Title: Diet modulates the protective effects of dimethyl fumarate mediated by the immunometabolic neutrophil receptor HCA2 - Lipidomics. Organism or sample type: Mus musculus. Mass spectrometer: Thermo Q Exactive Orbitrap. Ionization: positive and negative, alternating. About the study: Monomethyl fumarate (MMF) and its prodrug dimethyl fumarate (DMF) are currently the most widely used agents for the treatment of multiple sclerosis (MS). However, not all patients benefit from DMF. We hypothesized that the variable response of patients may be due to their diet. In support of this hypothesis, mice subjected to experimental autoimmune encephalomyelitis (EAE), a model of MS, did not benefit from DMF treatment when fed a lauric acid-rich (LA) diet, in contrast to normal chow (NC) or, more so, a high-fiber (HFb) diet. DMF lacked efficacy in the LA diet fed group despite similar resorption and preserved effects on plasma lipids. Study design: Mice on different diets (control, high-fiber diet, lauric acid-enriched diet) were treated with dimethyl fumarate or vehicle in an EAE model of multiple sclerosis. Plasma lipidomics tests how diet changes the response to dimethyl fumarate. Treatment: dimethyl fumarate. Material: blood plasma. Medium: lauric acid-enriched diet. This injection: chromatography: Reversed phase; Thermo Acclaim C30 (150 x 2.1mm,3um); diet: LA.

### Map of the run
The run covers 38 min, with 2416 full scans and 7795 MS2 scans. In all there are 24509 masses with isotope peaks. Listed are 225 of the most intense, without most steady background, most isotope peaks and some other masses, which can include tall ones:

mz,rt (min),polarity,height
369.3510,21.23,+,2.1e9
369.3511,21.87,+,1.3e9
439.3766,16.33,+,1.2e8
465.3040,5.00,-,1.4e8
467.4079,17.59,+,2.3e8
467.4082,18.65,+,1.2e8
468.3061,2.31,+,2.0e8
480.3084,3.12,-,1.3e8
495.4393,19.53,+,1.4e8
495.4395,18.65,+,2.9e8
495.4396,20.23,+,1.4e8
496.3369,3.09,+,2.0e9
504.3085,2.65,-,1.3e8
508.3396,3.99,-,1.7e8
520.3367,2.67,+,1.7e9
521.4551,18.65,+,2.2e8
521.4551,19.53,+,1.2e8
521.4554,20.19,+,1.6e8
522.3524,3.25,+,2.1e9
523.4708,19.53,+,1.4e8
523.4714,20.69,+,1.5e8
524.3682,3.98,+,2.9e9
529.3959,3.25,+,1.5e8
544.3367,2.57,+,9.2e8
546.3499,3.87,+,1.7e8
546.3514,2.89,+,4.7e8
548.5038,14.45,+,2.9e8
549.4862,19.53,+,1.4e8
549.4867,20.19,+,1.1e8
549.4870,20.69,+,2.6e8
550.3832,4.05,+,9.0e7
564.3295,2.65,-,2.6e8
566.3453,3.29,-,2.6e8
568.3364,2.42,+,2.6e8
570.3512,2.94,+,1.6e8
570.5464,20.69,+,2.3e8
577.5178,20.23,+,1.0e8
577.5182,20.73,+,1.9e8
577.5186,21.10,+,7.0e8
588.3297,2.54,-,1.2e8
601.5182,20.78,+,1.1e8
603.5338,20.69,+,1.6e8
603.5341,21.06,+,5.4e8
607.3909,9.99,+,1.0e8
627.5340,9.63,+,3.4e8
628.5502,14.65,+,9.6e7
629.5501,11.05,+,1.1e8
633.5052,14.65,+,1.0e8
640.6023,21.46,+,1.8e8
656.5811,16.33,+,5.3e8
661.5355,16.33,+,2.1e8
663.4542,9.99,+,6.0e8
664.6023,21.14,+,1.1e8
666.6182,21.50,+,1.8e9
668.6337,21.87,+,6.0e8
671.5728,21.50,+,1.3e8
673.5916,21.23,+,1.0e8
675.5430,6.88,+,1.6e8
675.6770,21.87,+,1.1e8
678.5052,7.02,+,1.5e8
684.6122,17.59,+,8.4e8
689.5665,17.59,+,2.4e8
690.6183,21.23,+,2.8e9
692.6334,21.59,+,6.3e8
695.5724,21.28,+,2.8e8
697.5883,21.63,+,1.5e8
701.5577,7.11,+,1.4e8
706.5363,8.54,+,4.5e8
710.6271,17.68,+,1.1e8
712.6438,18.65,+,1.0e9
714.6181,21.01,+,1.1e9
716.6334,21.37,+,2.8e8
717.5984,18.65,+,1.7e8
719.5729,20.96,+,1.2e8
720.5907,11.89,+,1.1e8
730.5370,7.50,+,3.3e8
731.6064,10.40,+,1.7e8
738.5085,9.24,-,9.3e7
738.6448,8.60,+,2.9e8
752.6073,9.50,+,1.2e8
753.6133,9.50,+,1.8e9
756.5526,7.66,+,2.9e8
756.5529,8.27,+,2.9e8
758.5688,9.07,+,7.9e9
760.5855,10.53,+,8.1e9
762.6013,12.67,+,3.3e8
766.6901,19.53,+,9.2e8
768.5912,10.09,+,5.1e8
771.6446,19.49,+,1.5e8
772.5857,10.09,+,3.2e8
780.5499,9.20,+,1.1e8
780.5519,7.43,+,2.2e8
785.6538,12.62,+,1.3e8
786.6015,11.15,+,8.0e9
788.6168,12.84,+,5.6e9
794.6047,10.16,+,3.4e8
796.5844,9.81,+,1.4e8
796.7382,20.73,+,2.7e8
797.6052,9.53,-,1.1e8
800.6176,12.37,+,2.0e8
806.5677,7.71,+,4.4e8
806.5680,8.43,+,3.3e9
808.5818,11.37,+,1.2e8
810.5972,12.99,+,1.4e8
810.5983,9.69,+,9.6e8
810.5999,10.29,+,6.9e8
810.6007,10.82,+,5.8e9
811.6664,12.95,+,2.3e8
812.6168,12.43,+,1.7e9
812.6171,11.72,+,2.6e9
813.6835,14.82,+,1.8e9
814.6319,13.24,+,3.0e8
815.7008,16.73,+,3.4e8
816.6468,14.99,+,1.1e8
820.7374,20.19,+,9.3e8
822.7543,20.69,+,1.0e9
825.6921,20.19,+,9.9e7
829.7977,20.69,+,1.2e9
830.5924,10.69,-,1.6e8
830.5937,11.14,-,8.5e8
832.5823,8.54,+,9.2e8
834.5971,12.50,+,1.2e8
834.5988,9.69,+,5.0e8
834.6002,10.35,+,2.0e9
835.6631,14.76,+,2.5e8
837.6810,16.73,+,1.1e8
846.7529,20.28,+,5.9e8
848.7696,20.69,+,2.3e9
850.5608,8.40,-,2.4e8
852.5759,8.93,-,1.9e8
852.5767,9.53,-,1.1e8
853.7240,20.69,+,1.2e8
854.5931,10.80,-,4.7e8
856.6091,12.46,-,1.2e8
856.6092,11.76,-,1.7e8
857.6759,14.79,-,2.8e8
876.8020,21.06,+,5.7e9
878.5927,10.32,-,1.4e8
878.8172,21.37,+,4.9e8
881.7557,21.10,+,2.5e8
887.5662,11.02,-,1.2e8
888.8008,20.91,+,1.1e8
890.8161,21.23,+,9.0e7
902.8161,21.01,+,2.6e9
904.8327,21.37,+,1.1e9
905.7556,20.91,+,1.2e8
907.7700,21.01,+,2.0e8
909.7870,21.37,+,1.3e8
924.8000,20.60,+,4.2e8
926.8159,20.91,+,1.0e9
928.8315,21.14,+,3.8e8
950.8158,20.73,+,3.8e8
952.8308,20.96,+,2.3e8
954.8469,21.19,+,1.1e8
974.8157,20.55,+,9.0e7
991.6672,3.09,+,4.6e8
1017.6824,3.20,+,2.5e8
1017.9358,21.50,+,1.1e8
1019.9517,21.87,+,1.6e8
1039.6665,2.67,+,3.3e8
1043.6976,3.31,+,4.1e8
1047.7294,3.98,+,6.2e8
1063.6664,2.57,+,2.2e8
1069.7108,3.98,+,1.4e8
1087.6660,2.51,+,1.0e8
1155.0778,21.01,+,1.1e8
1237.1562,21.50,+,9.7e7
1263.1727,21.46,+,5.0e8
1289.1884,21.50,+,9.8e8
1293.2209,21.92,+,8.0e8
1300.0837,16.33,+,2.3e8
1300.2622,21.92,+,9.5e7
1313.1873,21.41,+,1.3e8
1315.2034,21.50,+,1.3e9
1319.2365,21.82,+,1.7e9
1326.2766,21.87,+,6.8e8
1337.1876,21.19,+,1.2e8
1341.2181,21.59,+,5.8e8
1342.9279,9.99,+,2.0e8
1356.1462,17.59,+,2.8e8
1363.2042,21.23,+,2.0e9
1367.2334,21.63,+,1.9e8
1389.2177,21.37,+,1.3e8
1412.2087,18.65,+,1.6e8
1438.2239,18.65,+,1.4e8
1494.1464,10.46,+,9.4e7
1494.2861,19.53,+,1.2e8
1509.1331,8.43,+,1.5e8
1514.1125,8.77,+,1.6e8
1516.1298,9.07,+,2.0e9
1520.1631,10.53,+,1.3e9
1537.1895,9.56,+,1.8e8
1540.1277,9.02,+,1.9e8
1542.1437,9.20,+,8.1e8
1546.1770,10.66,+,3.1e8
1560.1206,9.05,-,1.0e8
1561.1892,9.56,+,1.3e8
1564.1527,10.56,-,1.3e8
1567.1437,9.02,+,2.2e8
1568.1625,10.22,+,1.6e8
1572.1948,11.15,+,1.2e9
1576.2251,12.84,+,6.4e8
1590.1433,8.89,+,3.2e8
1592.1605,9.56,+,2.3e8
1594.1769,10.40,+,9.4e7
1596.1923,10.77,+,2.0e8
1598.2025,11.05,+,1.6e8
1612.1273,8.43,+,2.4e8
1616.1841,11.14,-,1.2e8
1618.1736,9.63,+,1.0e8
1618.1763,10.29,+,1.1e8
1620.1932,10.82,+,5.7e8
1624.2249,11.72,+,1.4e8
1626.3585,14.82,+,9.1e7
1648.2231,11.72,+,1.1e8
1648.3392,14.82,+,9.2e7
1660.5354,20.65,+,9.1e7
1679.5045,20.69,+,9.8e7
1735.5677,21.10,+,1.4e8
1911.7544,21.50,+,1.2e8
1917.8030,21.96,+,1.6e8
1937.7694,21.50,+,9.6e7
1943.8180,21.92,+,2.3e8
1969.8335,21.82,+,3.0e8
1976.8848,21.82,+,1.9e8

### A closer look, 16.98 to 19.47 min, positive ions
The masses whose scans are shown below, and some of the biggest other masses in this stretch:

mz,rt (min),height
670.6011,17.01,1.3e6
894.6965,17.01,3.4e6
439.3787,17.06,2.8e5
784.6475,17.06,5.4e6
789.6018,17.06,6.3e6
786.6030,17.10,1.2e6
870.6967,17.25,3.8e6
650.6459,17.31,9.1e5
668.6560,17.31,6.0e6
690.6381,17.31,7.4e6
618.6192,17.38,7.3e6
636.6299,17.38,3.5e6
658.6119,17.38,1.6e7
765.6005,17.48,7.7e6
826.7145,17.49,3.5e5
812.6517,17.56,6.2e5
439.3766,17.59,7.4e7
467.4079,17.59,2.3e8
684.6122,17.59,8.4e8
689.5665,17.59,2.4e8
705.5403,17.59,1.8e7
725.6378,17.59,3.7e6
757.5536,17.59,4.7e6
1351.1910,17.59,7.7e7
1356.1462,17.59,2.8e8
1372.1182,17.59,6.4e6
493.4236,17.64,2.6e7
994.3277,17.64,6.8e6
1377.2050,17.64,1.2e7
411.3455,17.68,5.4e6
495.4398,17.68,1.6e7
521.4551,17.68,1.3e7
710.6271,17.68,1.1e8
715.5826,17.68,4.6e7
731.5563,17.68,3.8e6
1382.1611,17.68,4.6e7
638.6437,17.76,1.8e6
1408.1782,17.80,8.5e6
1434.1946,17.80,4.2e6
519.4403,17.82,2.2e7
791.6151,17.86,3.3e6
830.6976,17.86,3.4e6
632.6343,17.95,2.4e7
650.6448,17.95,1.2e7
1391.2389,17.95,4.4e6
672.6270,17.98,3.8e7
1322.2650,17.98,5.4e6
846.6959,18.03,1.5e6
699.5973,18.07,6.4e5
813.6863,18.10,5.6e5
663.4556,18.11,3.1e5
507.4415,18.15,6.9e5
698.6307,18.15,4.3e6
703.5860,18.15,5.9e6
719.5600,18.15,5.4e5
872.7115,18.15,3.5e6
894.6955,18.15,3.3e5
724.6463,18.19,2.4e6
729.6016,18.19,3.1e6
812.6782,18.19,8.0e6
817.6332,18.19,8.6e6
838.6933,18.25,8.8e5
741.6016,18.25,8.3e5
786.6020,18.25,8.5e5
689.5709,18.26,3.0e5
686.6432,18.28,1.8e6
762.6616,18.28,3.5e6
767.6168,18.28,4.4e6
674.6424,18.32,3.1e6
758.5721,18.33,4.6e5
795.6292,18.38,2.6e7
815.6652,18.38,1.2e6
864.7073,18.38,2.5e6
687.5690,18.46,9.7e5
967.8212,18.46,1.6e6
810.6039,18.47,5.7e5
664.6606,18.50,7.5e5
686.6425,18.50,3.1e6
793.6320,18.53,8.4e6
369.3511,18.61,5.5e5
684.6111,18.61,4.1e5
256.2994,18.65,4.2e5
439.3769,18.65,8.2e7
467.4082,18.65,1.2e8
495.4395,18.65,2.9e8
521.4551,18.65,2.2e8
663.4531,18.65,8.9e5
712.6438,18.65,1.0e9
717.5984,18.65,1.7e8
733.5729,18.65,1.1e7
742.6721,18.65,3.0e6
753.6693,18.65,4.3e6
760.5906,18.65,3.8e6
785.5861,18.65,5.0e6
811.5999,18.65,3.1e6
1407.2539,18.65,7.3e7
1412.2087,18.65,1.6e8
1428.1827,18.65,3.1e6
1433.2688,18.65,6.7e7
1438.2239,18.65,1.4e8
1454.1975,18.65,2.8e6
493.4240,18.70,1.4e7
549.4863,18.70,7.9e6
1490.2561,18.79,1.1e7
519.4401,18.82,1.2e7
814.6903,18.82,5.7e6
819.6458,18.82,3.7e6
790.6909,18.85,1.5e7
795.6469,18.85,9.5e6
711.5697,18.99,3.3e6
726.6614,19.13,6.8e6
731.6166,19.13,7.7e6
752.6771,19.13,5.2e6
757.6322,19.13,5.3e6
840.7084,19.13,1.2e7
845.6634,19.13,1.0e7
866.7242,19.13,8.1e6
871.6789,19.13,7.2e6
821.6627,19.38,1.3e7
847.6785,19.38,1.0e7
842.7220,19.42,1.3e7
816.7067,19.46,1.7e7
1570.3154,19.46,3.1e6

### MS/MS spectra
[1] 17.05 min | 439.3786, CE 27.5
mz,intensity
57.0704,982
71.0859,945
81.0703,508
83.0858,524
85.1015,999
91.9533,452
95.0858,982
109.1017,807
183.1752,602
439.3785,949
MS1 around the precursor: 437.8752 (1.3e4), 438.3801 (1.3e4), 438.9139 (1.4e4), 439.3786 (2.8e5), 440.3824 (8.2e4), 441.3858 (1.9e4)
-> C27H51O4+; most likely C27H52O5 as [M+H-H2O]+. No structure assigned. (p = 0.90).
Peak formulas, by exact mass:
  57.0704 C4H9+
  71.0859 C5H11+
  81.0703 C6H9+
  83.0858 C6H11+
  85.1015 C6H13+
  95.0858 C7H11+
  109.1017 C8H13+
  183.1752 C12H23O+
  439.3785 C27H51O4+ (precursor)

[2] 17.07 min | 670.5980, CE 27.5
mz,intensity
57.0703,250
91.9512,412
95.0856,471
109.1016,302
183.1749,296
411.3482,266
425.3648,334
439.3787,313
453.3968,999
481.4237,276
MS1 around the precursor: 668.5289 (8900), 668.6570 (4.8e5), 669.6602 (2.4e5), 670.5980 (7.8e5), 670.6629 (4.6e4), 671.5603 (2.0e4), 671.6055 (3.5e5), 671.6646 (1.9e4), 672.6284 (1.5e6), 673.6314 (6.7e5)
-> Lipid: TG 37:0 (C40H76O6, [M+NH4]+).
Peak formulas, by exact mass:
  57.0703 C4H9+
  95.0856 C7H11+
  109.1016 C8H13+
  183.1749 C12H23O+
  411.3482 C25H47O4+
  425.3648 C26H49O4+
  439.3787 C27H51O4+
  453.3968 C28H53O4+
  481.4237 C30H57O4+

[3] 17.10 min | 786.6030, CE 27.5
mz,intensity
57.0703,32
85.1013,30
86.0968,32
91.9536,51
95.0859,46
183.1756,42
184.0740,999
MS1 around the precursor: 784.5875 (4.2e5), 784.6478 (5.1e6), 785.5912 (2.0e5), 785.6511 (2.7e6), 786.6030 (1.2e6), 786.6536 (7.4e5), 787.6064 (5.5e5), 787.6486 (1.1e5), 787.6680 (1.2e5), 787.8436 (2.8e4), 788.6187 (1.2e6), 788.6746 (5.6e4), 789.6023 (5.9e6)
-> phosphatidylcholine; PC 36:2; C44H84NO8P; [M+H]+.
Peak formulas, by exact mass:
  95.0859 C7H11+
  183.1756 C12H23O+
  184.0740 C5H15NO4P+

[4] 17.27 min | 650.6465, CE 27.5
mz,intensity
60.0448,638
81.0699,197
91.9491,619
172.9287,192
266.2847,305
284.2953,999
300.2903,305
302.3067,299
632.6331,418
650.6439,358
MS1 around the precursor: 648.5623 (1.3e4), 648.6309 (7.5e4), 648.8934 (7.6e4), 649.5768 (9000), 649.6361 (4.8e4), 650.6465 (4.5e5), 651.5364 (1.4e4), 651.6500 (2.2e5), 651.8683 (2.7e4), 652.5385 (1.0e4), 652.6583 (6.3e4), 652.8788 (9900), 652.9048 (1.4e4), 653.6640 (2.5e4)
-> The ion is C42H84NO3+. (p = 0.98).
Peak formulas, by exact mass:
  60.0448 C2H6NO+
  81.0699 C6H9+
  266.2847 C18H36N+
  284.2953 C18H38NO+
  300.2903 C18H38NO2+
  302.3067 C18H40NO2+
  632.6331 C42H82NO2+ (loss of H2O)
  650.6439 C42H84NO3+ (precursor)

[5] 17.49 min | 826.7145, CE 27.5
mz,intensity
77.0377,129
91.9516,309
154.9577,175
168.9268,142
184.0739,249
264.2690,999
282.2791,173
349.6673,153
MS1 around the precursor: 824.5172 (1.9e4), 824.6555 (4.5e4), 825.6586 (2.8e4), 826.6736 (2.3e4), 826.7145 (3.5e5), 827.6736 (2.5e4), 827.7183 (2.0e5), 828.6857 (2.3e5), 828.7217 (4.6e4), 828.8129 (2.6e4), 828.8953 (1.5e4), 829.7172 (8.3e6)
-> HexCer 18:1;O2/25:0, C49H95NO8, [M+H]+; hexosylceramide by its class-specific fragments.
Peak formulas, by exact mass:
  77.0377 C6H5+
  264.2690 C18H34N+
  282.2791 C18H36NO+

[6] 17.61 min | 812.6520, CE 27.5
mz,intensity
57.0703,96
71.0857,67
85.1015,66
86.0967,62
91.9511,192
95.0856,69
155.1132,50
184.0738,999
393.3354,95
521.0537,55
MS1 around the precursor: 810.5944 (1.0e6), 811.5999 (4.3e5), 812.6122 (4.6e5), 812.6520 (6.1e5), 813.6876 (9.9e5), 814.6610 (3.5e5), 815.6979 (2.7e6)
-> Formula only (level 4): ion C47H91NO7P+; adduct uncertain.
Peak formulas, by exact mass:
  57.0703 C4H9+
  71.0857 C5H11+
  85.1015 C6H13+
  86.0967 C5H12N+
  95.0856 C7H11+
  184.0738 C5H15NO4P+
  393.3354 C25H45O3+

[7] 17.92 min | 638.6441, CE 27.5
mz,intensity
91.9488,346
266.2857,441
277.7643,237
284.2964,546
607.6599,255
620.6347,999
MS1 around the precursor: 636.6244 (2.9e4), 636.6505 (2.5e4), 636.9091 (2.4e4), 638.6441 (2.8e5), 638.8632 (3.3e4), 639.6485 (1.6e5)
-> C41H84NO3+; most likely C41H83NO3 as [M+H]+. No structure assigned. (p = 0.94). Class: Sphingolipids.
Peak formulas, by exact mass:
  266.2857 C18H36N+
  284.2964 C18H38NO+
  620.6347 C41H82NO2+ (loss of H2O)

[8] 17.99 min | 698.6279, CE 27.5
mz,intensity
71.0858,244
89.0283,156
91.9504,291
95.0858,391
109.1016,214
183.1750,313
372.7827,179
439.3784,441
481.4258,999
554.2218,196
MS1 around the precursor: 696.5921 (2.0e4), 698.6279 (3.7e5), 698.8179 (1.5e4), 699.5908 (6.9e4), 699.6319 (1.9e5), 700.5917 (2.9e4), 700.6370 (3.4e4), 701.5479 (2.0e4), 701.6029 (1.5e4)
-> Lipid: TG 39:0 (C42H80O6, [M+NH4]+).
Peak formulas, by exact mass:
  71.0858 C5H11+
  95.0858 C7H11+
  109.1016 C8H13+
  183.1750 C12H23O+
  439.3784 C27H51O4+
  481.4258 C30H57O4+

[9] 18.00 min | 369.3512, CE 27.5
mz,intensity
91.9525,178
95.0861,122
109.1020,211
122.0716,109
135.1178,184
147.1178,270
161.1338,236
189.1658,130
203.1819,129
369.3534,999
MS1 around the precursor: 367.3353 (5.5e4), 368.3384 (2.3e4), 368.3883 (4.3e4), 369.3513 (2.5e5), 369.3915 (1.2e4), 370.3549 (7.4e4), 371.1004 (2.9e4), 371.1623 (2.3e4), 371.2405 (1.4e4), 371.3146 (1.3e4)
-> Tentative composition C27H45+. (p = 0.81).
Peak formulas, by exact mass:
  95.0861 C7H11+
  109.1020 C8H13+
  135.1178 C10H15+
  147.1178 C11H15+
  161.1338 C12H17+
  189.1658 C14H21+
  369.3534 C27H45+ (precursor)
Candidates, with the chance of each:
  0.11 CC(C)=CCCC(C)C1CCC2C3CC=C4CCCCC4(C)C3CCC12C as [M+H]+
  0.08 Cholesterol, CC(C)CCCC(C)C1CCC2C3CC=C4CC(O)CCC4(C)C3CCC12C as [M+H-H2O]+
  0.05 C=CC(C(C)C)C(C)C1CCC2C3CC=C4CCCCC4(C)C3CCC12C as [M+H]+
  0.76 something else

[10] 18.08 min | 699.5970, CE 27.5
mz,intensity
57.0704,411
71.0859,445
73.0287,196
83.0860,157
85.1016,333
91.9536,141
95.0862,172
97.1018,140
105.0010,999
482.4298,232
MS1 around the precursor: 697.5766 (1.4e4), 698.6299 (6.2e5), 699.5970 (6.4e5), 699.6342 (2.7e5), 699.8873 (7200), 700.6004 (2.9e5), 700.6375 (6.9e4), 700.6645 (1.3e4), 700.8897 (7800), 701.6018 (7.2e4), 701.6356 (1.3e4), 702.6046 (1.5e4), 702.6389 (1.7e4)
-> Tentative composition C42H83O5S+. This scan alone may not settle the call. (p = 0.71).
Peak formulas, by exact mass:
  57.0704 C4H9+
  71.0859 C5H11+
  73.0287 C3H5O2+
  83.0860 C6H11+
  85.1016 C6H13+
  95.0862 C7H11+
  97.1018 C7H13+
  105.0010 C3H5O2S+
Candidates for C42H82O5S [M+H]+, with the chance of each:
  0.17 octadecyl 3-(3-octadecoxy-3-oxopropyl)sulfinylpropanoate, CCCCCCCCCCCCCCCCCCOC(=O)CCS(=O)CCC(=O)OCCCCCCCCCCCCCCCCCC
  0.83 something else

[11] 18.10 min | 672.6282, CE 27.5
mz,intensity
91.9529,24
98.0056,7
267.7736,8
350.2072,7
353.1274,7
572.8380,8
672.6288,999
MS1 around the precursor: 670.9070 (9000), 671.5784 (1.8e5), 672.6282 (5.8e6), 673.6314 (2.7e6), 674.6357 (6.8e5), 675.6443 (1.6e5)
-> Tentative composition C42H83NNaO3+. Another ion of the same compound would help confirm this.

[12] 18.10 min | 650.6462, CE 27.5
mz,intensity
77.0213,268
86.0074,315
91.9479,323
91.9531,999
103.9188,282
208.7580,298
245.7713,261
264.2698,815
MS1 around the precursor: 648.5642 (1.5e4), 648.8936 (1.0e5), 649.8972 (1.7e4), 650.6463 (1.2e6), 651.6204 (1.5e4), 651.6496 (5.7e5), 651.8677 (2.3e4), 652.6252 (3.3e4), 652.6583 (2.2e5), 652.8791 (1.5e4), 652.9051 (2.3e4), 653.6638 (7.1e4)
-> Comes out with scan 11, and the two masses fit one molecule, C42H83NO3, as [M+Na]+ there and [M+H]+ here. That would make the ion C42H84NO3+.

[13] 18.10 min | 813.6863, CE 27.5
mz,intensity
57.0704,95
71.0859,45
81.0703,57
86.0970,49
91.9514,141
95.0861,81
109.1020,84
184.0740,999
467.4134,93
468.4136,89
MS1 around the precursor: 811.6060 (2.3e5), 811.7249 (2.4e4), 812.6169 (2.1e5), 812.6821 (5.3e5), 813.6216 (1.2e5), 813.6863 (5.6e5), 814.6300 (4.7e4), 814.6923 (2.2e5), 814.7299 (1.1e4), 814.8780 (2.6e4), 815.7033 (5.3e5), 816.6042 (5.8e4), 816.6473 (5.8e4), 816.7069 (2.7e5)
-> Level 3: SM 42:2;O2 | C47H93N2O6P | [M+H]+.
Peak formulas, by exact mass:
  57.0704 C4H9+
  71.0859 C5H11+
  81.0703 C6H9+
  86.0970 C5H12N+
  95.0861 C7H11+
  109.1020 C8H13+
  184.0740 C5H15NO4P+

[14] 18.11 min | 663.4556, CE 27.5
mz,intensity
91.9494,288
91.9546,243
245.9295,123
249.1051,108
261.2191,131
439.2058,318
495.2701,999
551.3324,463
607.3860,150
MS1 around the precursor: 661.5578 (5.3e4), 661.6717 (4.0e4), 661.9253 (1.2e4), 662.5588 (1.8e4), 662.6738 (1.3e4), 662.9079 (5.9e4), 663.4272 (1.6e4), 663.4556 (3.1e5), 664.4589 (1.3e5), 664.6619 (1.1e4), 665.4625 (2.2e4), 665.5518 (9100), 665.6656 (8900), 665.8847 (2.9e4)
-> Tentatively Tris(2,4-di-tert-butylphenyl)phosphate, CC(C)(C)c1ccc(OP(=O)(Oc2ccc(C(C)(C)C)cc2C(C)(C)C)Oc2ccc(C(C)(C)C)cc2C(C)(C)C)c(C(C)(C)C)c1 (C42H63O4P, [M+H]+). (p = 0.67).
Peak formulas, by exact mass:
  439.2058 C26H32O4P+
  495.2701 C30H40O4P+
  551.3324 C34H48O4P+
Candidates for C42H63O4P [M+H]+, with the chance of each:
  0.67 Tris(2,4-di-tert-butylphenyl)phosphate, CC(C)(C)c1ccc(OP(=O)(Oc2ccc(C(C)(C)C)cc2C(C)(C)C)Oc2ccc(C(C)(C)C)cc2C(C)(C)C)c(C(C)(C)C)c1
  0.07 tris(3,5-ditert-butylphenyl) phosphate, CC(C)(C)c1cc(OP(=O)(Oc2cc(C(C)(C)C)cc(C(C)(C)C)c2)Oc2cc(C(C)(C)C)cc(C(C)(C)C)c2)cc(C(C)(C)C)c1
  0.26 something else

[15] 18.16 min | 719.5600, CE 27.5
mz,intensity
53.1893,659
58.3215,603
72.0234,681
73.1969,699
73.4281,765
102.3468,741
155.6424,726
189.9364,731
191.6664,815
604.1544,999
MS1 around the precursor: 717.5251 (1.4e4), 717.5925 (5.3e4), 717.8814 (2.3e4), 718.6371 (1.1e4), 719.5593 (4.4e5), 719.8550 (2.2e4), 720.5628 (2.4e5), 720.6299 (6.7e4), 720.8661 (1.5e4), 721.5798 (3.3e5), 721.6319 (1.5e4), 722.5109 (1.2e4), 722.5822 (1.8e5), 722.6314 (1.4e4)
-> Elutes with scan 8, and the two masses fit one molecule, C42H80O6, as [M+NH4]+ there and [M+K]+ here. The ion is then C42H80KO6+.

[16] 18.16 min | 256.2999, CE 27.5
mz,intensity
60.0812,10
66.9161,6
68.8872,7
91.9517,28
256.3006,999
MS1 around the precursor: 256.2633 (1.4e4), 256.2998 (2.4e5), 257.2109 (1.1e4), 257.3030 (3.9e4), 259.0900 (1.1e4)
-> Tentative composition C17H38N+.

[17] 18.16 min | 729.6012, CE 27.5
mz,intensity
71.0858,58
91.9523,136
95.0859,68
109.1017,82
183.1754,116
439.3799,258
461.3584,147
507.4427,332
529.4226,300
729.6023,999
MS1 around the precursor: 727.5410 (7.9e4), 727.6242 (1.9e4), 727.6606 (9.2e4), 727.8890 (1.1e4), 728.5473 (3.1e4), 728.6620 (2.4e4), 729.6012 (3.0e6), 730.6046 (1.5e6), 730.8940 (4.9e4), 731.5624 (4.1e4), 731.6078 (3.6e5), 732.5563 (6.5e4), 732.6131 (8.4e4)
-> Tentative composition C44H82NaO6+.
Peak formulas, by exact mass:
  71.0858 C5H11+
  95.0859 C7H11+
  109.1017 C8H13+
  183.1754 C12H23O+
  461.3584 C27H50NaO4+
  529.4226 C32H58NaO4+
  729.6023 C44H82NaO6+ (precursor)

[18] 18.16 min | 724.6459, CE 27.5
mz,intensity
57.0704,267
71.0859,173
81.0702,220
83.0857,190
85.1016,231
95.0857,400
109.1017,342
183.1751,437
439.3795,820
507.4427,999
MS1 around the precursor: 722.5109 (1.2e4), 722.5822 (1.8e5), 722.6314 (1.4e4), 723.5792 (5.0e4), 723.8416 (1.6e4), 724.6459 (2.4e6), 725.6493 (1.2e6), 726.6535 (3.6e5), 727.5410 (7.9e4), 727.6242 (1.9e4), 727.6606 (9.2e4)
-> Lipid: TG 41:1 (C44H82O6, [M+NH4]+). Sum composition; the individual chains are not resolved.
Peak formulas, by exact mass:
  57.0704 C4H9+
  71.0859 C5H11+
  81.0702 C6H9+
  83.0857 C6H11+
  85.1016 C6H13+
  95.0857 C7H11+
  109.1017 C8H13+
  183.1751 C12H23O+
  439.3795 C27H51O4+
  507.4427 C32H59O4+

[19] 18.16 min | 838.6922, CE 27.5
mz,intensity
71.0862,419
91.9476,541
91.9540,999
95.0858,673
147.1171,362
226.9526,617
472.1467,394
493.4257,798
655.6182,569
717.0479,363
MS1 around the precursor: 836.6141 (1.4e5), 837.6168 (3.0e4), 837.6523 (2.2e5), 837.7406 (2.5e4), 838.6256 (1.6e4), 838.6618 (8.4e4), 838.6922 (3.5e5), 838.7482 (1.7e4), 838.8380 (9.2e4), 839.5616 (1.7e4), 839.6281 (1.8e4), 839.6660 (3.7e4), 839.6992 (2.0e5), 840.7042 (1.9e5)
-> Tentative composition C53H92NO6+. This scan alone may not settle the call. (p = 0.70).
Peak formulas, by exact mass:
  71.0862 C5H11+
  95.0858 C7H11+
  147.1171 C11H15+
  493.4257 C31H57O4+
  655.6182 C48H79+

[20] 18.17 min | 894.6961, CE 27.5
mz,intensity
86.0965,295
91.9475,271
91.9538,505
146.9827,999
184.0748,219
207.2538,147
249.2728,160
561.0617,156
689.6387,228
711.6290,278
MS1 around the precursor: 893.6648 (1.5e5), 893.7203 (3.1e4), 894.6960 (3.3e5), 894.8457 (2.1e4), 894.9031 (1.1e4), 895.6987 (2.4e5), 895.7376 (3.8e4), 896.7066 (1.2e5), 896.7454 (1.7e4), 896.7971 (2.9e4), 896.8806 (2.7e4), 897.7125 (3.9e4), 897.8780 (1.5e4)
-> Probably PC 42:1, C50H98NO8P, as [M+Na]+. Another ion of the same compound would help confirm this. (p = 0.79).
Peak formulas, by exact mass:
  86.0965 C5H12N+
  146.9827 C2H5NaO4P+

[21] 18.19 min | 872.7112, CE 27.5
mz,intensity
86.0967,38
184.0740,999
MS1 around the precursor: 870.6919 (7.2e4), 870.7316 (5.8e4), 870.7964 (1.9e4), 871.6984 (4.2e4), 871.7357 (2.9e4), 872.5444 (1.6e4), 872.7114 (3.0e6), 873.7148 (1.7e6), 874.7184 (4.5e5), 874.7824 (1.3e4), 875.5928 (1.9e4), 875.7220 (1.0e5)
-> Comes out with scan 20, and the two masses fit one molecule, C50H98NO8P, as [M+Na]+ there and [M+H]+ here. That would make the ion C50H99NO8P+.
Peak formulas, by exact mass:
  184.0740 C5H15NO4P+

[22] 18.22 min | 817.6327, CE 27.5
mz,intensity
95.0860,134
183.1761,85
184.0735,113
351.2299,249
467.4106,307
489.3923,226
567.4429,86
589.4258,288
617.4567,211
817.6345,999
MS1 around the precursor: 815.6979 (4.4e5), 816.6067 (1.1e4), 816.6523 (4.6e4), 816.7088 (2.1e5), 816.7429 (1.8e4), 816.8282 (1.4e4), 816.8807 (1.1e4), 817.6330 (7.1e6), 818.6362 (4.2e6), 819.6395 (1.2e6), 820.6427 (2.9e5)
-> Small ions: 95.0860 C7H11+.

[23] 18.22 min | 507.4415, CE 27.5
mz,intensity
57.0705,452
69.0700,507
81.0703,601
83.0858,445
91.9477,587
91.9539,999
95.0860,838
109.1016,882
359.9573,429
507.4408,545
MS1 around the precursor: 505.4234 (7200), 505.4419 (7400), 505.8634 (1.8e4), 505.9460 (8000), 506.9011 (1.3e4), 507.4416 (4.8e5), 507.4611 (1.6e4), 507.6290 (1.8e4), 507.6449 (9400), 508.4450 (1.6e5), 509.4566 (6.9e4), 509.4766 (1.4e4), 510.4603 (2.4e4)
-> Elutes with scan 18, which has this ion among its fragments, so it may be a piece broken off in the ion source. Without that clue: Tentative composition C32H59O4+. Possibly formed in the source. (p = 0.90).
Peak formulas, by exact mass:
  57.0705 C4H9+
  69.0700 C5H9+
  81.0703 C6H9+
  83.0858 C6H11+
  95.0860 C7H11+
  109.1016 C8H13+
  507.4408 C32H59O4+ (precursor)

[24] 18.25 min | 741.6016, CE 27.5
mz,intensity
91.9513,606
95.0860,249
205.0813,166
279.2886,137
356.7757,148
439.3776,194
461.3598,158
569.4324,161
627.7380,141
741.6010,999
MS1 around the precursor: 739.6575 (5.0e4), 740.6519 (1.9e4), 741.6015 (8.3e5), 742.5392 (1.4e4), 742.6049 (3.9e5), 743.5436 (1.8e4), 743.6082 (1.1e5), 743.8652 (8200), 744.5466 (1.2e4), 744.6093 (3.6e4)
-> The ion is C45H82NaO6+. This scan alone may not settle the call.

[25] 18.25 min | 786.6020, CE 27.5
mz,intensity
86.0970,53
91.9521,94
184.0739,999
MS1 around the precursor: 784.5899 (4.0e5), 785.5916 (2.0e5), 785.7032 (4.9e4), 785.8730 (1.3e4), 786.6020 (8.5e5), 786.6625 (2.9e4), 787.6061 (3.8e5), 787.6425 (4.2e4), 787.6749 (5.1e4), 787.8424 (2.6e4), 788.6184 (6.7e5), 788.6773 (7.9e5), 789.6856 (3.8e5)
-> Fragments are those of a phosphatidylcholine. Mass fits PC 36:2, C44H84NO8P, as [M+H]+.
Peak formulas, by exact mass:
  86.0970 C5H12N+
  184.0739 C5H15NO4P+

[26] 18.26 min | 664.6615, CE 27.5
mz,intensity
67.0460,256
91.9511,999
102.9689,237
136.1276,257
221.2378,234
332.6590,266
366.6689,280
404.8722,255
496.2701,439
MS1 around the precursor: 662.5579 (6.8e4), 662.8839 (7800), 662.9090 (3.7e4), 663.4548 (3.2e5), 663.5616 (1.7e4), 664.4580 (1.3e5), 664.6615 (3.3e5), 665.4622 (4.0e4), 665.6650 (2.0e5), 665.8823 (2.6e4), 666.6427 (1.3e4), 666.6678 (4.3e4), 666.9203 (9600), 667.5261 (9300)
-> Tentative composition C43H86NO3+. This scan alone may not settle the call. Some main peaks are unassigned, so the spectrum may be mixed.

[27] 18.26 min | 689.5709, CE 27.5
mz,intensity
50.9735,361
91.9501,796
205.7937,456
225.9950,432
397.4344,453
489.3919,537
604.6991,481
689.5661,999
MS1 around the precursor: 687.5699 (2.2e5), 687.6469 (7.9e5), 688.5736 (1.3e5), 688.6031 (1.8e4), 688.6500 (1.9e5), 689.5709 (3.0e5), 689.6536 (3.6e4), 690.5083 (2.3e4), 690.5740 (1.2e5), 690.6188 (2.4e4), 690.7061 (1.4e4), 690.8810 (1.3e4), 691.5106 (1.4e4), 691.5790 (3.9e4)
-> Tentative composition C41H78NaO6+. Another ion of the same compound would help confirm this. Some main peaks are unassigned, so the spectrum may be mixed.

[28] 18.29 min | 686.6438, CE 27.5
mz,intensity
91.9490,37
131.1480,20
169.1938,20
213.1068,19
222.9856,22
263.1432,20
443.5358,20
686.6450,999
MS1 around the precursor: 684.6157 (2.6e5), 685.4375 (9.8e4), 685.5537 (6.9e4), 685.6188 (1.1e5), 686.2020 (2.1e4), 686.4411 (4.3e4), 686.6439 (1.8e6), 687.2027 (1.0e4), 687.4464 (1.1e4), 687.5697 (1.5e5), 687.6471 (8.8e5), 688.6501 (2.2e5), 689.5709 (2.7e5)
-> Tentative composition C43H85NNaO3+. Another ion of the same compound would help confirm this.

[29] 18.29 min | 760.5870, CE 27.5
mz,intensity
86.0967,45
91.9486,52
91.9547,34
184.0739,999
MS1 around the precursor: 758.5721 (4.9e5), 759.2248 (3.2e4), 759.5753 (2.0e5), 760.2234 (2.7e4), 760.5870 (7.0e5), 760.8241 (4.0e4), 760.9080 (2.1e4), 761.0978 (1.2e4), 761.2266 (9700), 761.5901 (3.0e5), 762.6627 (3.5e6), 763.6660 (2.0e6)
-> Fragments are those of a phosphatidylcholine. Mass fits PC 34:1, C42H82NO8P, as [M+H]+.
Peak formulas, by exact mass:
  86.0967 C5H12N+
  184.0739 C5H15NO4P+

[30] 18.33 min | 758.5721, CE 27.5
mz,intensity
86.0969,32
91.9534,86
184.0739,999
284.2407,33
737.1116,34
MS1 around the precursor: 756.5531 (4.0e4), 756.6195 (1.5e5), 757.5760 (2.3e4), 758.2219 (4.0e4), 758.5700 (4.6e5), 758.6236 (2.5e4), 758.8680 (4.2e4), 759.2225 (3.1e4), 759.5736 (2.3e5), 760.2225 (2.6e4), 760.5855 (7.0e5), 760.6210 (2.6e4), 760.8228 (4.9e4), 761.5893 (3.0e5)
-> [M+H]+ of PC 34:2, C42H80NO8P (rule-based lipid annotation).
Peak formulas, by exact mass:
  184.0739 C5H15NO4P+

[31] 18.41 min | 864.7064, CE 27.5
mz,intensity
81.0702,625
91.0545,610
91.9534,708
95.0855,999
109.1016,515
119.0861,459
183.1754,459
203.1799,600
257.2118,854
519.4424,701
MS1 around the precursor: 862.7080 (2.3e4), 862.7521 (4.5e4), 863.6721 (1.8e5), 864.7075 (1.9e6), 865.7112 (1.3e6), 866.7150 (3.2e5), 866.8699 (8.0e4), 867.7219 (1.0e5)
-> C55H94NO6+; most likely C55H90O6 as [M+NH4]+. No structure assigned. (p = 0.98). Class: Glycerolipids.
Peak formulas, by exact mass:
  81.0702 C6H9+
  91.0545 C7H7+
  95.0855 C7H11+
  109.1016 C8H13+
  119.0861 C9H11+
  183.1754 C12H23O+
  203.1799 C15H23+
  257.2118 C15H29O3+
  519.4424 C33H59O4+

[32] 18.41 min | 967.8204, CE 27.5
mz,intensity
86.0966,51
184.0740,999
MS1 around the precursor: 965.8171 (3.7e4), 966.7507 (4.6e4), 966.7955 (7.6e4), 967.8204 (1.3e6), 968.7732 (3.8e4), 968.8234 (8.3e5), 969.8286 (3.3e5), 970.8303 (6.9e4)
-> Tentative composition C57H112N2O7P+. (p = 0.60).
Peak formulas, by exact mass:
  86.0966 C5H12N+
  184.0740 C5H15NO4P+

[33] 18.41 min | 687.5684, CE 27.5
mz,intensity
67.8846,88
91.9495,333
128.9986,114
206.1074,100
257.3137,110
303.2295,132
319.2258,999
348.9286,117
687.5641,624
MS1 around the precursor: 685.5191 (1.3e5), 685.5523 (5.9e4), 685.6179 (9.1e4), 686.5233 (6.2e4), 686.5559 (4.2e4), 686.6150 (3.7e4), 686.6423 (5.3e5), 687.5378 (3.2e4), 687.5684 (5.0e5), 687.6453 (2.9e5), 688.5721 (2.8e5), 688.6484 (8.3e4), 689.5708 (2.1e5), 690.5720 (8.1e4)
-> Probably CE 18:2;O, C45H76O3, as [M+Na]+. (p = 0.81).
Peak formulas, by exact mass:
  303.2295 C18H32NaO2+
  687.5641 C45H76NaO3+ (precursor)

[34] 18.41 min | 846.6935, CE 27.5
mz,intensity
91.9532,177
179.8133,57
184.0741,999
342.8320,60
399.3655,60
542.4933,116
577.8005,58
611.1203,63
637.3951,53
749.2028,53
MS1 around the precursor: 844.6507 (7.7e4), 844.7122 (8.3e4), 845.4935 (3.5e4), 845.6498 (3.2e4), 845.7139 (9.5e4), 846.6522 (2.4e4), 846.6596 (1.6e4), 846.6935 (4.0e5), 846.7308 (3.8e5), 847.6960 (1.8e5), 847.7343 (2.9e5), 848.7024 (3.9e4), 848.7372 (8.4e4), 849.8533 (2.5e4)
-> C48H97NO8P+; most likely C48H96NO8P as [M+H]+. No structure assigned. (p = 0.82) Class: Glycerophospholipids. This scan alone may not settle the call. The spectrum may be mixed.
Peak formulas, by exact mass:
  184.0741 C5H15NO4P+
  399.3655 C28H47O+

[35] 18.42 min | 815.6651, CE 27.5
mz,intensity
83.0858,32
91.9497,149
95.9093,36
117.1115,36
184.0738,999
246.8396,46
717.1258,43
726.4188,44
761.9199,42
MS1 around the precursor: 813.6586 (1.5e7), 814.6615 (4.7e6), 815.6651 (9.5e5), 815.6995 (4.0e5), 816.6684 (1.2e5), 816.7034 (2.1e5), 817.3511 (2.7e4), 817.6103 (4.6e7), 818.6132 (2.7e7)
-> Probably PC O-38:3, C46H88NO7P, as [M+NH4]+. (p = 0.72).
Peak formulas, by exact mass:
  184.0738 C5H15NO4P+

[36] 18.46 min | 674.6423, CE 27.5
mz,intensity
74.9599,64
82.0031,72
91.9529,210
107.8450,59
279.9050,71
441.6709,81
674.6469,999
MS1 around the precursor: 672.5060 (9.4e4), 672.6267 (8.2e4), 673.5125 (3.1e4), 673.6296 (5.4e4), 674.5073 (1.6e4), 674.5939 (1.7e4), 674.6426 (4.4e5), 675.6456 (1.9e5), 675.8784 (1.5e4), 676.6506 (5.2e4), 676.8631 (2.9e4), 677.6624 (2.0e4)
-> Reads as inorganic or metal-containing ion. (p = 0.65)

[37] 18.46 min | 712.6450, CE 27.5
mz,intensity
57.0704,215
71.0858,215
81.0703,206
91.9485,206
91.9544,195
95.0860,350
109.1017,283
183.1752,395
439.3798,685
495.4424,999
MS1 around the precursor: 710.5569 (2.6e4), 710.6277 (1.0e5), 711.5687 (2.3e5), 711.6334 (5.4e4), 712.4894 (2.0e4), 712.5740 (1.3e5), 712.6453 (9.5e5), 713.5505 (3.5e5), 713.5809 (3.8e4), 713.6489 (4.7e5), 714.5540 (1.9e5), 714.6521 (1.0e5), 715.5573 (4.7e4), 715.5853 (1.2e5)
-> triacylglycerol; TG 40:0; C43H82O6; [M+NH4]+. Sum composition; the individual chains are not resolved.
Peak formulas, by exact mass:
  57.0704 C4H9+
  71.0858 C5H11+
  81.0703 C6H9+
  95.0860 C7H11+
  109.1017 C8H13+
  183.1752 C12H23O+
  439.3798 C27H51O4+
  495.4424 C31H59O4+

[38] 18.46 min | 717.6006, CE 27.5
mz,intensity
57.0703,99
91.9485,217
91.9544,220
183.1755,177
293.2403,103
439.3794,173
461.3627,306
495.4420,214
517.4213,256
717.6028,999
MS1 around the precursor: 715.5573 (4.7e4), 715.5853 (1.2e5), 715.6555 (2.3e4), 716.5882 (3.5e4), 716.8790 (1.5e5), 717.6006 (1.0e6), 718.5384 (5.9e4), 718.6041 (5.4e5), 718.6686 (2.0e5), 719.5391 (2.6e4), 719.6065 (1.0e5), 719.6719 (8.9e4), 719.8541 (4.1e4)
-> Elutes with scan 37, and together they fit one molecule, C43H82O6, as [M+NH4]+ there and [M+Na]+ here. The ion is then C43H82NaO6+.
Peak formulas, by exact mass:
  57.0703 C4H9+
  183.1755 C12H23O+
  461.3627 C27H50NaO4+
  517.4213 C31H58NaO4+
  717.6028 C43H82NaO6+ (precursor)

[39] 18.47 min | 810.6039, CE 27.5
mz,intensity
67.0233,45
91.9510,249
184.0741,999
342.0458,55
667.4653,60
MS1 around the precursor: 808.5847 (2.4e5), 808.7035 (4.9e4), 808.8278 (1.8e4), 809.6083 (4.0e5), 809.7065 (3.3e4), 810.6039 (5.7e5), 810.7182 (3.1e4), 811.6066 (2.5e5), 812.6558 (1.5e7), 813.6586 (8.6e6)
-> C46H85NO8P+; most likely C46H84NO8P as [M+H]+. No structure assigned. (p = 0.81). Class: Glycerophospholipids.
Peak formulas, by exact mass:
  184.0741 C5H15NO4P+

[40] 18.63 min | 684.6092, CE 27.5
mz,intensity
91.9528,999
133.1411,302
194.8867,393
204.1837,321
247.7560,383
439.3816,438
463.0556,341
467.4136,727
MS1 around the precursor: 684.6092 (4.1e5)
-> Level 3: TG 38:0 | C41H78O6 | [M+NH4]+.
Peak formulas, by exact mass:
  439.3816 C27H51O4+
  467.4136 C29H55O4+

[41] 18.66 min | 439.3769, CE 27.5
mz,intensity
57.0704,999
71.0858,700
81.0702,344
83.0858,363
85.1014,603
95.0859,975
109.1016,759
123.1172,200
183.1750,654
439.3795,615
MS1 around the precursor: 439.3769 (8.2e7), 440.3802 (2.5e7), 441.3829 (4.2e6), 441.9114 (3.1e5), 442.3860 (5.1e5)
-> C27H51O4+; most likely C27H52O5 as [M+H-H2O]+. No structure assigned. (p = 0.93). Class: Glycerolipids.
Peak formulas, by exact mass:
  57.0704 C4H9+
  71.0858 C5H11+
  81.0702 C6H9+
  83.0858 C6H11+
  85.1014 C6H13+
  95.0859 C7H11+
  109.1016 C8H13+
  123.1172 C9H15+
  183.1750 C12H23O+
  439.3795 C27H51O4+ (precursor)

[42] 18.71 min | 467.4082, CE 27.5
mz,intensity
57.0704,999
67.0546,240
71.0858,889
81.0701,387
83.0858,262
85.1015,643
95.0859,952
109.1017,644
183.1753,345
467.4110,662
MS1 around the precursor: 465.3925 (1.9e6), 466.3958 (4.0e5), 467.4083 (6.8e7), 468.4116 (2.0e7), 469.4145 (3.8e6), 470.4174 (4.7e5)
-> Tentative composition C29H55O4+.
Peak formulas, by exact mass:
  57.0704 C4H9+
  67.0546 C5H7+
  71.0858 C5H11+
  81.0701 C6H9+
  83.0858 C6H11+
  85.1015 C6H13+
  95.0859 C7H11+
  109.1017 C8H13+
  183.1753 C12H23O+
  467.4110 C29H55O4+ (precursor)

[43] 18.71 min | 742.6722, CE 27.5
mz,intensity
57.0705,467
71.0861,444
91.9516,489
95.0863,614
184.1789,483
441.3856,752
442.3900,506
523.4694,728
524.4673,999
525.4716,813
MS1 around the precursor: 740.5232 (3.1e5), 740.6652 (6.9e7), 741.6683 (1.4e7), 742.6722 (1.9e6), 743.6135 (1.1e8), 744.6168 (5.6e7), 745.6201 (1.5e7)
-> Ranked ion formulas (unconfirmed): C48H88NO4+ 0.62. The first would be C48H84O4 as [M+NH4]+. If C48H88NO4+: fragments: 525.4716 C36H61O2+, 524.4673 C32H62NO4+, 523.4694 C33H63O4+, 442.3900 C26H52NO4+, 95.0863 C7H11+, 71.0861 C5H11+, 57.0705 C4H9+.

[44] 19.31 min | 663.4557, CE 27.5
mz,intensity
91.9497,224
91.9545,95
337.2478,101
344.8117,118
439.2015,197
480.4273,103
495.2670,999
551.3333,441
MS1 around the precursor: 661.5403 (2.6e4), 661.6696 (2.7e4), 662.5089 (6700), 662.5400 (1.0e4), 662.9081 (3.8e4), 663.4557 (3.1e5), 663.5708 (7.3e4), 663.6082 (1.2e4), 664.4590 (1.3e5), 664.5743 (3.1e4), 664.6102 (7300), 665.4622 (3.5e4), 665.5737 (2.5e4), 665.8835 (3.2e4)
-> Tentatively Tris(2,4-di-tert-butylphenyl)phosphate, CC(C)(C)c1ccc(OP(=O)(Oc2ccc(C(C)(C)C)cc2C(C)(C)C)Oc2ccc(C(C)(C)C)cc2C(C)(C)C)c(C(C)(C)C)c1 (C42H63O4P, [M+H]+). (p = 0.68).
Peak formulas, by exact mass:
  439.2015 C26H32O4P+
  495.2670 C30H40O4P+
  551.3333 C34H48O4P+
Candidates for C42H63O4P [M+H]+, with the chance of each:
  0.68 Tris(2,4-di-tert-butylphenyl)phosphate, CC(C)(C)c1ccc(OP(=O)(Oc2ccc(C(C)(C)C)cc2C(C)(C)C)Oc2ccc(C(C)(C)C)cc2C(C)(C)C)c(C(C)(C)C)c1
  0.07 tris(3,5-ditert-butylphenyl) phosphate, CC(C)(C)c1cc(OP(=O)(Oc2cc(C(C)(C)C)cc(C(C)(C)C)c2)Oc2cc(C(C)(C)C)cc(C(C)(C)C)c2)cc(C(C)(C)C)c1
  0.25 something else

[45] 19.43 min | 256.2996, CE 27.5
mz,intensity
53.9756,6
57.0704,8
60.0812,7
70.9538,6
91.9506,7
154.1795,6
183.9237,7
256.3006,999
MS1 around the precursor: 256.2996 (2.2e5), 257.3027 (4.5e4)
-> The ion is C17H38N+.

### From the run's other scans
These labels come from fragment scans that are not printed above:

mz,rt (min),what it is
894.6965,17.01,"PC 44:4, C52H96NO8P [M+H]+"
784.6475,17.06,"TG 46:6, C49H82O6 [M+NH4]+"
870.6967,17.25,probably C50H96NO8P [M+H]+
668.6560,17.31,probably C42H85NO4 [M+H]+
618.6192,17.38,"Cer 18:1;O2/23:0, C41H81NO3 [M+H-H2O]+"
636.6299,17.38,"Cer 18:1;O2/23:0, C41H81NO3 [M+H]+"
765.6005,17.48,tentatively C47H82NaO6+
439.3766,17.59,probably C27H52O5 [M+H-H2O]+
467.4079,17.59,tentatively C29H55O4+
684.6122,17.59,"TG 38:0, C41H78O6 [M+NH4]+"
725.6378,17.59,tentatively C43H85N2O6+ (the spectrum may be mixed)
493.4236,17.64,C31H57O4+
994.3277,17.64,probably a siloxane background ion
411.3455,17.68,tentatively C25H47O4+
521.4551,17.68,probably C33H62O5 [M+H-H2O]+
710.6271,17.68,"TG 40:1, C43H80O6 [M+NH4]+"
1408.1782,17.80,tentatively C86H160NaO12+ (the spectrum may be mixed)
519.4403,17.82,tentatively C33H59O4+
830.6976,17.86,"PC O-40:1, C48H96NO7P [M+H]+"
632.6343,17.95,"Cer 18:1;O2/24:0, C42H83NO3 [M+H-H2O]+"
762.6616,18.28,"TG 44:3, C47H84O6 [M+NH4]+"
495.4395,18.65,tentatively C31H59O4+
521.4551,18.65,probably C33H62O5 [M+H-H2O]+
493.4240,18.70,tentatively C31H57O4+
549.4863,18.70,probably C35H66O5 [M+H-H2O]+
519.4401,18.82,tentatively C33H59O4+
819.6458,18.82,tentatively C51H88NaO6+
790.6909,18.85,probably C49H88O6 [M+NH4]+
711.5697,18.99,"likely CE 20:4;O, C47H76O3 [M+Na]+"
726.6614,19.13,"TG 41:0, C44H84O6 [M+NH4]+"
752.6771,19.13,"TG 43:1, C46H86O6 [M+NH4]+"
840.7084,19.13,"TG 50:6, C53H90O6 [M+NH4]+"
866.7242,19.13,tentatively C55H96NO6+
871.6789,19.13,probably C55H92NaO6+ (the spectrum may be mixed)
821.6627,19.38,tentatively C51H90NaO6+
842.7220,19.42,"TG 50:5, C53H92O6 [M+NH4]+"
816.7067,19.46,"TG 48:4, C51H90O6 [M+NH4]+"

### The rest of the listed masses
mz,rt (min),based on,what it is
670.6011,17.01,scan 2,"TG 37:0, C40H76O6 [M+NH4]+"
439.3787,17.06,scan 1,probably C27H52O5 [M+H-H2O]+
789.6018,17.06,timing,probably [M+Na]+ of the molecule that gives 784.6475 (TG 46:6)
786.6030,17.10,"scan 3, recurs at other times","PC 36:2, C44H84NO8P [M+H]+ (perhaps background, or a peak's tail)"
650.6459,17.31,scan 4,C42H84NO3+
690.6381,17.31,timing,probably [M+Na]+ of the molecule that gives 668.6560 (C42H85NO4)
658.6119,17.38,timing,probably [M+Na]+ of the molecule that gives 636.6299 (Cer 18:1;O2/23:0)
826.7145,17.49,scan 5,"HexCer 18:1;O2/25:0, C49H95NO8 [M+H]+"
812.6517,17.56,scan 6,C47H91NO7P+
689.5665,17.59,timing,probably [M+Na]+ of the molecule that gives 684.6122 (TG 38:0)
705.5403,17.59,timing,probably [M+K]+ of the molecule that gives 684.6122 (TG 38:0)
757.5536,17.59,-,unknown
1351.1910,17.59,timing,probably [2M+NH4]+ of the molecule that gives 684.6122 (TG 38:0)
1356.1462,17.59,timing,probably [2M+Na]+ of the molecule that gives 684.6122 (TG 38:0)
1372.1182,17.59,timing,probably [2M+K]+ of the molecule that gives 684.6122 (TG 38:0)
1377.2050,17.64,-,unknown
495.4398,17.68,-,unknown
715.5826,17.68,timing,probably [M+Na]+ of the molecule that gives 710.6271 (TG 40:1)
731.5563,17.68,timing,probably [M+K]+ of the molecule that gives 710.6271 (TG 40:1)
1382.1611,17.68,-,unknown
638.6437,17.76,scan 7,probably C41H83NO3 [M+H]+
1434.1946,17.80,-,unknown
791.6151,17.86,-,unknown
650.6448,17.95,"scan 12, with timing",probably [M+H]+ of the molecule that gives 672.6270 (tentatively C42H83NO3)
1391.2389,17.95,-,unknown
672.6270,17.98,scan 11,"tentatively C42H83NNaO3+, which with 650.6448 fits [M+Na]+ of C42H83NO3"
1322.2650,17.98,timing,probably [2M+Na]+ of the molecule that gives 632.6343 (Cer 18:1;O2/24:0)
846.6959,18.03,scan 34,probably C48H96NO8P [M+H]+ (the spectrum may be mixed)
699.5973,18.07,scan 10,tentatively C42H83O5S+
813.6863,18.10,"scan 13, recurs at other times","SM 42:2;O2, C47H93N2O6P [M+H]+ (perhaps background, or a peak's tail)"
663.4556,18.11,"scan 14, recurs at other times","tentatively Tris(2,4-di-tert-butylphenyl)phosphate, C42H63O4P [M+H]+, usually a lab contaminant (perhaps background, or a peak's tail)"
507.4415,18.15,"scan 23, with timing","C32H59O4+, probably an in-source fragment of the molecule that gives 724.6463 (TG 41:1)"
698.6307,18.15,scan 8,"TG 39:0, C42H80O6 [M+NH4]+"
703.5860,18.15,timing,probably [M+Na]+ of the molecule that gives 698.6307 (TG 39:0)
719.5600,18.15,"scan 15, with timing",probably [M+K]+ of the molecule that gives 698.6307 (TG 39:0)
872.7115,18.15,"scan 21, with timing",probably [M+H]+ of the molecule that gives 894.6955 (likely PC 42:1)
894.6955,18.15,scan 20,"likely PC 42:1, C50H98NO8P [M+Na]+"
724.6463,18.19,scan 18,"TG 41:1, C44H82O6 [M+NH4]+"
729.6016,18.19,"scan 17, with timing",probably [M+Na]+ of the molecule that gives 724.6463 (TG 41:1)
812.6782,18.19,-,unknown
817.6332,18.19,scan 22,unknown
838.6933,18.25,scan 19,tentatively C53H92NO6+
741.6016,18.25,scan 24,probably C45H82NaO6+
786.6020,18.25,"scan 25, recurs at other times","PC 36:2, C44H84NO8P [M+H]+ (perhaps background, or a peak's tail)"
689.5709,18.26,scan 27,tentatively C41H78NaO6+ (the spectrum may be mixed)
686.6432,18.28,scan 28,tentatively C43H85NNaO3+
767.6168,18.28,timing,probably [M+Na]+ of the molecule that gives 762.6616 (TG 44:3)
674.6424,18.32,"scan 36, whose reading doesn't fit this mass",unknown
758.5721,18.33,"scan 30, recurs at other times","PC 34:2, C42H80NO8P [M+H]+ (perhaps background, or a peak's tail)"
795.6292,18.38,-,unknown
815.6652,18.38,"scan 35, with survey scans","probably an isotope peak of 812.6554, and not the ion that its scan alone suggests"
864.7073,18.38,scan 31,probably C55H90O6 [M+NH4]+
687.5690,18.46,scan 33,"likely CE 18:2;O, C45H76O3 [M+Na]+"
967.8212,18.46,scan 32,tentatively C57H112N2O7P+
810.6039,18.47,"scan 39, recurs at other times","probably C46H84NO8P [M+H]+ (perhaps background, or a peak's tail)"
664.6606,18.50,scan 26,tentatively C43H86NO3+ (the spectrum may be mixed)
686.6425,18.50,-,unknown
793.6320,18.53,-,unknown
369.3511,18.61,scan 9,tentatively C27H45+
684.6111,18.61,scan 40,"TG 38:0, C41H78O6 [M+NH4]+"
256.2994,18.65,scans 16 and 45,tentatively C17H38N+
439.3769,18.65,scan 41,probably C27H52O5 [M+H-H2O]+
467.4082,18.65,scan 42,tentatively C29H55O4+
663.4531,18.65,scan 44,"tentatively Tris(2,4-di-tert-butylphenyl)phosphate, C42H63O4P [M+H]+, usually a lab contaminant"
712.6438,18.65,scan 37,"TG 40:0, C43H82O6 [M+NH4]+"
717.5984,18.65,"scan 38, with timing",probably [M+Na]+ of the molecule that gives 712.6438 (TG 40:0)
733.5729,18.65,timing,probably [M+K]+ of the molecule that gives 712.6438 (TG 40:0)
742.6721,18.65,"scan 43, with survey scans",probably an isotope peak of 738.6586
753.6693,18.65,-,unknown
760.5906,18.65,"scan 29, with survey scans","probably an isotope peak of 759.5878, and not the ion that its scan alone suggests"
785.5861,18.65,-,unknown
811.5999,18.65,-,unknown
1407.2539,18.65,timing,probably [2M+NH4]+ of the molecule that gives 712.6438 (TG 40:0)
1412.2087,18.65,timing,probably [2M+Na]+ of the molecule that gives 712.6438 (TG 40:0)
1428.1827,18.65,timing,probably [2M+K]+ of the molecule that gives 712.6438 (TG 40:0)
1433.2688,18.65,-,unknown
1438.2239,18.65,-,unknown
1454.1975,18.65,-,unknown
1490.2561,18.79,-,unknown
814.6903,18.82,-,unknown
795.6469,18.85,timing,probably [M+Na]+ of the molecule that gives 790.6909 (C49H88O6)
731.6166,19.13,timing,probably [M+Na]+ of the molecule that gives 726.6614 (TG 41:0)
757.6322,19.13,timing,probably [M+Na]+ of the molecule that gives 752.6771 (TG 43:1)
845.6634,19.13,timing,probably [M+Na]+ of the molecule that gives 840.7084 (TG 50:6)
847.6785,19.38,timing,probably [M+Na]+ of the molecule that gives 842.7220 (TG 50:5)
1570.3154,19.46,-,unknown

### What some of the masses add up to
- At 17.06 min, 2 masses probably come from one molecule, TG 46:6 (C49H82O6): 784.6475 [M+NH4]+ and 789.6018 [M+Na]+.
- At 17.31 min, 2 masses probably come from one molecule, C42H85NO4: 668.6560 [M+H]+ and 690.6381 [M+Na]+.
- At 17.38 min, 2 masses probably come from one molecule, Cer 18:1;O2/23:0 (C41H81NO3): 636.6299 [M+H]+ and 658.6119 [M+Na]+.
- At 17.59 min, 6 masses probably come from one molecule, TG 38:0 (C41H78O6): 684.6122 [M+NH4]+, 689.5665 [M+Na]+, 705.5403 [M+K]+, 1356.1462 [2M+Na]+, 1351.1910 [2M+NH4]+ and 1372.1182 [2M+K]+.
- At 17.68 min, 3 masses probably come from one molecule, TG 40:1 (C43H80O6): 710.6271 [M+NH4]+, 715.5826 [M+Na]+ and 731.5563 [M+K]+.
- At 17.95 min, 2 masses probably come from one molecule, Cer 18:1;O2/24:0 (C42H83NO3): 632.6343 [M+H-H2O]+ and 1322.2650 [2M+Na]+.
- At 17.98 min, 2 masses probably come from one molecule, C42H83NO3: 672.6270 [M+Na]+ and 650.6448 [M+H]+.
- At 18.15 min, 3 masses probably come from one molecule, TG 39:0 (C42H80O6): 698.6307 [M+NH4]+, 703.5860 [M+Na]+ and 719.5600 [M+K]+.
- At 18.15 min, 2 masses probably come from one molecule, likely PC 42:1 (C50H98NO8P): 894.6955 [M+Na]+ and 872.7115 [M+H]+.
- At 18.19 min, 3 masses probably come from one molecule, TG 41:1 (C44H82O6): 724.6463 [M+NH4]+, 729.6016 [M+Na]+ and 507.4415 fragment.
- At 18.28 min, 2 masses probably come from one molecule, TG 44:3 (C47H84O6): 762.6616 [M+NH4]+ and 767.6168 [M+Na]+.
- At 18.65 min, 6 masses probably come from one molecule, TG 40:0 (C43H82O6): 712.6438 [M+NH4]+, 717.5984 [M+Na]+, 733.5729 [M+K]+, 1412.2087 [2M+Na]+, 1407.2539 [2M+NH4]+ and 1428.1827 [2M+K]+.
- At 18.85 min, 2 masses probably come from one molecule, C49H88O6: 790.6909 [M+NH4]+ and 795.6469 [M+Na]+.
- At 19.13 min, 2 masses probably come from one molecule, TG 50:6 (C53H90O6): 840.7084 [M+NH4]+ and 845.6634 [M+Na]+.
- At 19.13 min, 2 masses probably come from one molecule, TG 41:0 (C44H84O6): 726.6614 [M+NH4]+ and 731.6166 [M+Na]+.
- At 19.13 min, 2 masses probably come from one molecule, TG 43:1 (C46H86O6): 752.6771 [M+NH4]+ and 757.6322 [M+Na]+.
- At 19.42 min, 2 masses probably come from one molecule, TG 50:5 (C53H92O6): 842.7220 [M+NH4]+ and 847.6785 [M+Na]+.